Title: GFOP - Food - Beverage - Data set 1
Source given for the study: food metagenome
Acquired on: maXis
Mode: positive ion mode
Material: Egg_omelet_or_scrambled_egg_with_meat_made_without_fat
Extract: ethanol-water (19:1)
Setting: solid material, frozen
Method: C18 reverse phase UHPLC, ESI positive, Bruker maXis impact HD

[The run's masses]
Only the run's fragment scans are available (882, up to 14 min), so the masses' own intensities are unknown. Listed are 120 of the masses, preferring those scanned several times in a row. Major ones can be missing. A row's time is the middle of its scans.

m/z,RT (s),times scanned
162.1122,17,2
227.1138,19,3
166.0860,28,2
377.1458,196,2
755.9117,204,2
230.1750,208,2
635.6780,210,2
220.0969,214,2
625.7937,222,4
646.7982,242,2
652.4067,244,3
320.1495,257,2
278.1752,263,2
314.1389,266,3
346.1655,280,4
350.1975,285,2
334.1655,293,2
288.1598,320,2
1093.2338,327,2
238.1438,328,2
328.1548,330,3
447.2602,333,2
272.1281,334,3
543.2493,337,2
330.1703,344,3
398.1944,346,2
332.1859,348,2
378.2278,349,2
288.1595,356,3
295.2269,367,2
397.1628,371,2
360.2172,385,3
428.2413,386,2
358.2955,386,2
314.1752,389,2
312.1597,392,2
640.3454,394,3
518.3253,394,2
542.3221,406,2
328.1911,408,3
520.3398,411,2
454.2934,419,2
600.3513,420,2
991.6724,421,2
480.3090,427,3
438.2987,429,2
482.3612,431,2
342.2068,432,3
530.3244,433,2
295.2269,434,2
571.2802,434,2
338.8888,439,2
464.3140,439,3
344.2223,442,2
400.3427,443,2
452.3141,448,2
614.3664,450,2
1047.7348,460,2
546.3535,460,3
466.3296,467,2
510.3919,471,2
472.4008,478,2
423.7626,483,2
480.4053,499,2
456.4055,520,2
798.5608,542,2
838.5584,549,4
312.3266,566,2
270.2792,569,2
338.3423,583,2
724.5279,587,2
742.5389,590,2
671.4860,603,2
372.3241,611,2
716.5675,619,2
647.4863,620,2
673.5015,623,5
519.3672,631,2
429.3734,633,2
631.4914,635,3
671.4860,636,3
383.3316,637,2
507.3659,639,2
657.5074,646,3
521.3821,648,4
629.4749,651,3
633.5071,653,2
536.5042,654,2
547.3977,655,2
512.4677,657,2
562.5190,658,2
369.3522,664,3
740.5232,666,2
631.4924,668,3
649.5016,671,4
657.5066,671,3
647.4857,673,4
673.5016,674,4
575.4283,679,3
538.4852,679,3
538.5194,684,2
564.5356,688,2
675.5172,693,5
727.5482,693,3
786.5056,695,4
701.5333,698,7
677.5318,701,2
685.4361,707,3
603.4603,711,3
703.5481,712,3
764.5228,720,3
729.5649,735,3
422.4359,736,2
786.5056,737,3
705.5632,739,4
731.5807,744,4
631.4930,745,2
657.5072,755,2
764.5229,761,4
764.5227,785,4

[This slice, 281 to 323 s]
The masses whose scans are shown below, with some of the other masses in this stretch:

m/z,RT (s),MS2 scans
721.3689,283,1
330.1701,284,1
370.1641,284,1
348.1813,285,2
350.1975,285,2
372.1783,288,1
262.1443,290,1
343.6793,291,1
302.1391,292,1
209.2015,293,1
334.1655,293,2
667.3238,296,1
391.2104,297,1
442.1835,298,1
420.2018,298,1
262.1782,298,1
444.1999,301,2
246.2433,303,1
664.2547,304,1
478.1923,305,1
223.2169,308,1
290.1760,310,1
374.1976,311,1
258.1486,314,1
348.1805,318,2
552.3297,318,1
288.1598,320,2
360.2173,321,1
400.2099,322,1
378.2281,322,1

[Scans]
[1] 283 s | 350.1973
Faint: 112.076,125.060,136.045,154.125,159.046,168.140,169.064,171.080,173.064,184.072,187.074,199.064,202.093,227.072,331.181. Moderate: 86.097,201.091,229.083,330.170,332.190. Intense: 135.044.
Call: C19H28NO5+; most likely C19H27NO5 as [M+H]+. No structure assigned. Confidence 0.84.
Peaks: 201.091 = C13H13O2+ | 171.080 = C12H11O+ | 169.064 = C12H9O+ | 135.044 = C8H7O2+ | 125.060 = C7H9O2+ | 112.076 = C6H10NO+ | 86.097 = C5H12N+
Chance of each structure for C19H27NO5 [M+H]+: O=C(CCCCC(O)C(O)c1ccc2c(c1)OCO2)N1CCCCC1 (in silico) 0.19 | other 0.81

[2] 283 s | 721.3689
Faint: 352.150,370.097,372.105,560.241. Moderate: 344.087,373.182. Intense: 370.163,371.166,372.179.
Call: Appears at about the same time as scan 1, and the two masses fit one molecule, C19H27NO5, as [M+H]+ there and [2M+Na]+ here. The ion is then C38H54N2NaO10+.
Peaks: 372.105 = C17H19NNaO7+ | 370.163 = C19H25NNaO5+ | 352.150 = C19H23NNaO4+

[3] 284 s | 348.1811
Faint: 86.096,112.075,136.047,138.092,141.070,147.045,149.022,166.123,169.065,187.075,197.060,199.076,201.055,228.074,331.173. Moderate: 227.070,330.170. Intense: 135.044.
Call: C19H26NO5+; most likely C19H25NO5 as [M+H]+. No structure assigned. Confidence 0.99. Class: Benzodioxoles.
Peaks: 330.170 = C19H24NO4+ | 199.076 = C13H11O2+ | 149.022 = C8H5O3+ | 135.044 = C8H7O2+ | 112.075 = C6H10NO+ | 86.096 = C5H12N+
Chance of each structure for C19H25NO5 [M+H]+: O=C(C=CCCC(O)C(O)c1ccc2c(c1)OCO2)N1CCCCC1 (in silico) 0.18 | other 0.82

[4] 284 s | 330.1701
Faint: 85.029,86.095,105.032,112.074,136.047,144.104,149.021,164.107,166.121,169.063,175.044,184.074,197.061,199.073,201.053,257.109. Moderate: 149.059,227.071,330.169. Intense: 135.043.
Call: Elutes with scan 3, and the two masses fit one molecule, C19H25NO5, as [M+H]+ there and [M+H-H2O]+ here. The ion is then C19H24NO4+.
Peaks: 330.169 = precursor | 164.107 = C10H14NO+ | 149.059 = C9H9O2+ | 135.043 = C8H7O2+ | 86.095 = C5H12N+ | 85.029 = C4H5O2+

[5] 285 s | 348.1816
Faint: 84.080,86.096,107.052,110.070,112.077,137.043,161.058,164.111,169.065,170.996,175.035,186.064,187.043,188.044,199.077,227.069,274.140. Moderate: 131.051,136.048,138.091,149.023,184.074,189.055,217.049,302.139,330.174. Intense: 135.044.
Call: C19H26NO5+; most likely C19H25NO5 as [M+H]+. No structure assigned. Confidence 0.71.
Peaks: 302.139 = C17H20NO4+ | 217.049 = C12H9O4+ | 189.055 = C11H9O3+ | 149.023 = C8H5O3+ | 138.091 = C8H12NO+ | 137.043 = C4H9O5+ | 135.044 = C8H7O2+ | 86.096 = C5H12N+ | 84.080 = C5H10N+

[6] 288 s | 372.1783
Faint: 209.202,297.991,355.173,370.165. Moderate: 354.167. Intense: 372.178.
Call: Elutes with scan 1, and the two masses fit one molecule, C19H27NO5, as [M+H]+ there and [M+Na]+ here. The ion is then C19H27NNaO5+.
Peaks: 372.178 = precursor | 354.167 = C19H25NNaO4+

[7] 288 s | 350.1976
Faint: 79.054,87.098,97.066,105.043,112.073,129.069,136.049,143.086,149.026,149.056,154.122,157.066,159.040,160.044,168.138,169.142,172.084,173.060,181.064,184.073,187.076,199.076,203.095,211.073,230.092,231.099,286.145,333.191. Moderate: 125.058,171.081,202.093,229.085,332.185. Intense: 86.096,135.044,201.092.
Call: Best ion formula, uncertain: C19H28NO5+. This ion alone may not settle the call. Confidence 0.80.
Peaks: 332.185 = C19H26NO4+ | 173.060 = C11H9O2+ | 171.081 = C12H11O+ | 154.122 = C9H16NO+ | 135.044 = C8H7O2+ | 86.096 = C5H12N+ | 79.054 = C6H7+

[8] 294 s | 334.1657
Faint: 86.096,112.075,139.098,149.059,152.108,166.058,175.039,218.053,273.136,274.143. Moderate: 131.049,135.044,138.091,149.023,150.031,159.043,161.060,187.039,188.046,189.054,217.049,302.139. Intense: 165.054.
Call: Tentatively COC(c1ccc2c(c1)OCO2)C(O)C=CC(=O)N1CCCCC1 (C18H23NO5, [M+H]+). Confidence 0.56. Class: Benzodioxoles.
Peaks: 302.139 = C17H20NO4+ | 274.143 = C16H20NO3+ | 217.049 = C12H9O4+ | 189.054 = C11H9O3+ | 188.046 = C11H8O3+• | 187.039 = C11H7O3+ | 165.054 = C9H9O3+ | 161.060 = C10H9O2+ | 159.043 = C10H7O2+ | 150.031 = C8H6O3+• | 149.023 = C8H5O3+ | 138.091 = C8H12NO+ | 135.044 = C8H7O2+ | 131.049 = C9H7O+ | 112.075 = C6H10NO+ | 86.096 = C5H12N+
Chance of each structure for C18H23NO5 [M+H]+: COC(c1ccc2c(c1)OCO2)C(O)C=CC(=O)N1CCCCC1 0.56 | other 0.44

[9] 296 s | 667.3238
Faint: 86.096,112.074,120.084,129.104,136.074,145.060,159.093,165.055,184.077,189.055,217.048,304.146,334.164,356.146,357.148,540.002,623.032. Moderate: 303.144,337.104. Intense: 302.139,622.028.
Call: Best ion formula, uncertain: C36H47N2O10+. This ion alone may not settle the call. Confidence 0.81.
Peaks: 334.164 = C18H24NO5+ | 302.139 = C17H20NO4+ | 217.048 = C12H9O4+ | 189.055 = C11H9O3+ | 165.055 = C9H9O3+

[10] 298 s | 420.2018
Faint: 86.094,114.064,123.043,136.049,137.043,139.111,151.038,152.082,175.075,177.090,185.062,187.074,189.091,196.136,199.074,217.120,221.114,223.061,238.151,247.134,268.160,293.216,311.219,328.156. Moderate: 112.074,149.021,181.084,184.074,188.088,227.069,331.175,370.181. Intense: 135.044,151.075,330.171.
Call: Composition C22H30NO7+; not identified further. Confidence 0.95.
Peaks: 330.171 = C19H24NO4+ | 227.069 = C14H11O3+ | 189.091 = C12H13O2+ | 187.074 = C12H11O2+ | 177.090 = C11H13O2+ | 175.075 = C11H11O2+ | 151.075 = C9H11O2+ | 151.038 = C8H7O3+ | 139.111 = C9H15O+ | 135.044 = C8H7O2+ | 123.043 = C7H7O2+

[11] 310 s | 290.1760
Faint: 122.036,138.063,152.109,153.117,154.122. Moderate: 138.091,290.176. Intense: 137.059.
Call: Composition C17H24NO3+; not identified further. Confidence 0.99.
Peaks: 290.176 = precursor | 154.122 = C9H16NO+ | 138.091 = C8H12NO+ | 137.059 = C8H9O2+

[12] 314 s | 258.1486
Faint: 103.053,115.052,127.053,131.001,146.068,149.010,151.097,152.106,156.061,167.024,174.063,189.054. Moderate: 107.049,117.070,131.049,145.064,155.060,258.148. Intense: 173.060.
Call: Composition C16H20NO2+; not identified further. Confidence 1.00.
Peaks: 258.148 = precursor | 173.060 = C11H9O2+ | 152.106 = C9H14NO+ | 145.064 = C10H9O+ | 131.049 = C9H7O+ | 117.070 = C9H9+ | 107.049 = C7H7O+

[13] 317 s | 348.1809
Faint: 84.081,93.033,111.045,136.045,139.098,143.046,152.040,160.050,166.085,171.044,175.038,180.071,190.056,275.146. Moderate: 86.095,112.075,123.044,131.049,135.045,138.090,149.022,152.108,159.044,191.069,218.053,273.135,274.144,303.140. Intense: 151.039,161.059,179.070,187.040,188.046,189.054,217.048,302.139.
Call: C19H26NO5+; most likely C19H25NO5 as [M+H]+. No structure assigned. Confidence 0.76.
Peaks: 302.139 = C17H20NO4+ | 274.144 = C16H20NO3+ | 273.135 = C16H19NO3+• | 217.048 = C12H9O4+ | 191.069 = C11H11O3+ | 189.054 = C11H9O3+ | 188.046 = C11H8O3+• | 179.070 = C10H11O3+ | 171.044 = C11H7O2+ | 166.085 = C9H12NO2+ | 161.059 = C10H9O2+ | 159.044 = C10H7O2+ | 151.039 = C8H7O3+ | 138.090 = C8H12NO+ | 135.045 = C8H7O2+ | 131.049 = C9H7O+ | 123.044 = C7H7O2+ | 112.075 = C6H10NO+ | 93.033 = C6H5O+ | 86.095 = C5H12N+ | 84.081 = C5H10N+
Chance of each structure for C19H25NO5 [M+H]+: CCOC(c1ccc2c(c1)OCO2)C(O)C=CC(=O)N1CCCCC1 (in silico) 0.13 | other 0.87

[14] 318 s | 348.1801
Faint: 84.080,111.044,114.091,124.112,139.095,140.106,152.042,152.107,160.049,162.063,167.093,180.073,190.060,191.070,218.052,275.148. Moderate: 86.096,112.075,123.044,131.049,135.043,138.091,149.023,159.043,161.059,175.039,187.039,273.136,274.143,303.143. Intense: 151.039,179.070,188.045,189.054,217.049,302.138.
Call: C19H26NO5+; most likely C19H25NO5 as [M+H]+. No structure assigned. Confidence 0.76.
Peaks: 302.138 = C17H20NO4+ | 274.143 = C16H20NO3+ | 273.136 = C16H19NO3+• | 217.049 = C12H9O4+ | 191.070 = C11H11O3+ | 189.054 = C11H9O3+ | 187.039 = C11H7O3+ | 179.070 = C10H11O3+ | 175.039 = C10H7O3+ | 161.059 = C10H9O2+ | 159.043 = C10H7O2+ | 152.107 = C9H14NO+ | 151.039 = C8H7O3+ | 149.023 = C8H5O3+ | 140.106 = C8H14NO+ | 138.091 = C8H12NO+ | 135.043 = C8H7O2+ | 131.049 = C9H7O+ | 124.112 = C8H14N+ | 123.044 = C7H7O2+ | 114.091 = C6H12NO+ | 112.075 = C6H10NO+ | 111.044 = C6H7O2+ | 86.096 = C5H12N+ | 84.080 = C5H10N+
Chance of each structure for C19H25NO5 [M+H]+: CCOC(c1ccc2c(c1)OCO2)C(O)C=CC(=O)N1CCCCC1 (in silico) 0.13 | other 0.87

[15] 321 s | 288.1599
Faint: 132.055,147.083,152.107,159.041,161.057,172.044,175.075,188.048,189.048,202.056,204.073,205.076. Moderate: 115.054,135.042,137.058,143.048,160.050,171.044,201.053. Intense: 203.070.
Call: Best ion formula, uncertain: C17H22NO3+. This ion alone may not settle the call. Confidence 0.59.
Peaks: 203.070 = C12H11O3+ | 175.075 = C11H11O2+ | 171.044 = C11H7O2+ | 152.107 = C9H14NO+ | 143.048 = C10H7O+ | 115.054 = C9H7+

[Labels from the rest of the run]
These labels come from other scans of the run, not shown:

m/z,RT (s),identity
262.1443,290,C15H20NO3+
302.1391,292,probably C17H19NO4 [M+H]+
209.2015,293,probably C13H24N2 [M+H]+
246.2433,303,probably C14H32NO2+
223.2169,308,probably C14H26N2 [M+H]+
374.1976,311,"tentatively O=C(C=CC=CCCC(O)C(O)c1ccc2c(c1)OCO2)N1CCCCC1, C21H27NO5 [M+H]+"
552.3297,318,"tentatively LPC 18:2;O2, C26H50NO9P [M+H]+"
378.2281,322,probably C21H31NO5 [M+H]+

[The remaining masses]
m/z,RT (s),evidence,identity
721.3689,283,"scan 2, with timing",probably [2M+Na]+ of the molecule that gives 350.1975 (C19H27NO5)
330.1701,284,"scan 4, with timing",probably [M+H-H2O]+ of the molecule that gives 348.1813 (C19H25NO5)
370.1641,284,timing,probably [M+Na]+ of the molecule that gives 348.1813 (C19H25NO5)
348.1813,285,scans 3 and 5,probably C19H25NO5 [M+H]+
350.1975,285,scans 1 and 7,probably C19H27NO5 [M+H]+
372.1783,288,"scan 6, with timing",probably [M+Na]+ of the molecule that gives 350.1975 (C19H27NO5)
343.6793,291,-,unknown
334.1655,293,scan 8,"tentatively COC(c1ccc2c(c1)OCO2)C(O)C=CC(=O)N1CCCCC1, C18H23NO5 [M+H]+"
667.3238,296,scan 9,tentatively C36H47N2O10+
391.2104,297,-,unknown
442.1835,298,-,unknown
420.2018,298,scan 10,C22H30NO7+
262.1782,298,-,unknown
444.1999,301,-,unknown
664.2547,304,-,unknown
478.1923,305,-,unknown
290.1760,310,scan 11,C17H24NO3+
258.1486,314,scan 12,C16H20NO2+
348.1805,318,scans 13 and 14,probably C19H25NO5 [M+H]+
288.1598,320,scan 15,tentatively C17H22NO3+
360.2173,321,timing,probably [M+H-H2O]+ of the molecule that gives 378.2281 (C21H31NO5)
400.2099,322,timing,probably [M+Na]+ of the molecule that gives 378.2281 (C21H31NO5)

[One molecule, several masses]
- At 285 s, 3 masses probably come from one molecule, C19H25NO5: 348.1813 [M+H]+, 370.1641 [M+Na]+ and 330.1701 [M+H-H2O]+.
- At 285 s, 3 masses probably come from one molecule, C19H27NO5: 350.1975 [M+H]+, 372.1783 [M+Na]+ and 721.3689 [2M+Na]+.
- At 322 s, 3 masses probably come from one molecule, C21H31NO5: 378.2281 [M+H]+, 400.2099 [M+Na]+ and 360.2173 [M+H-H2O]+.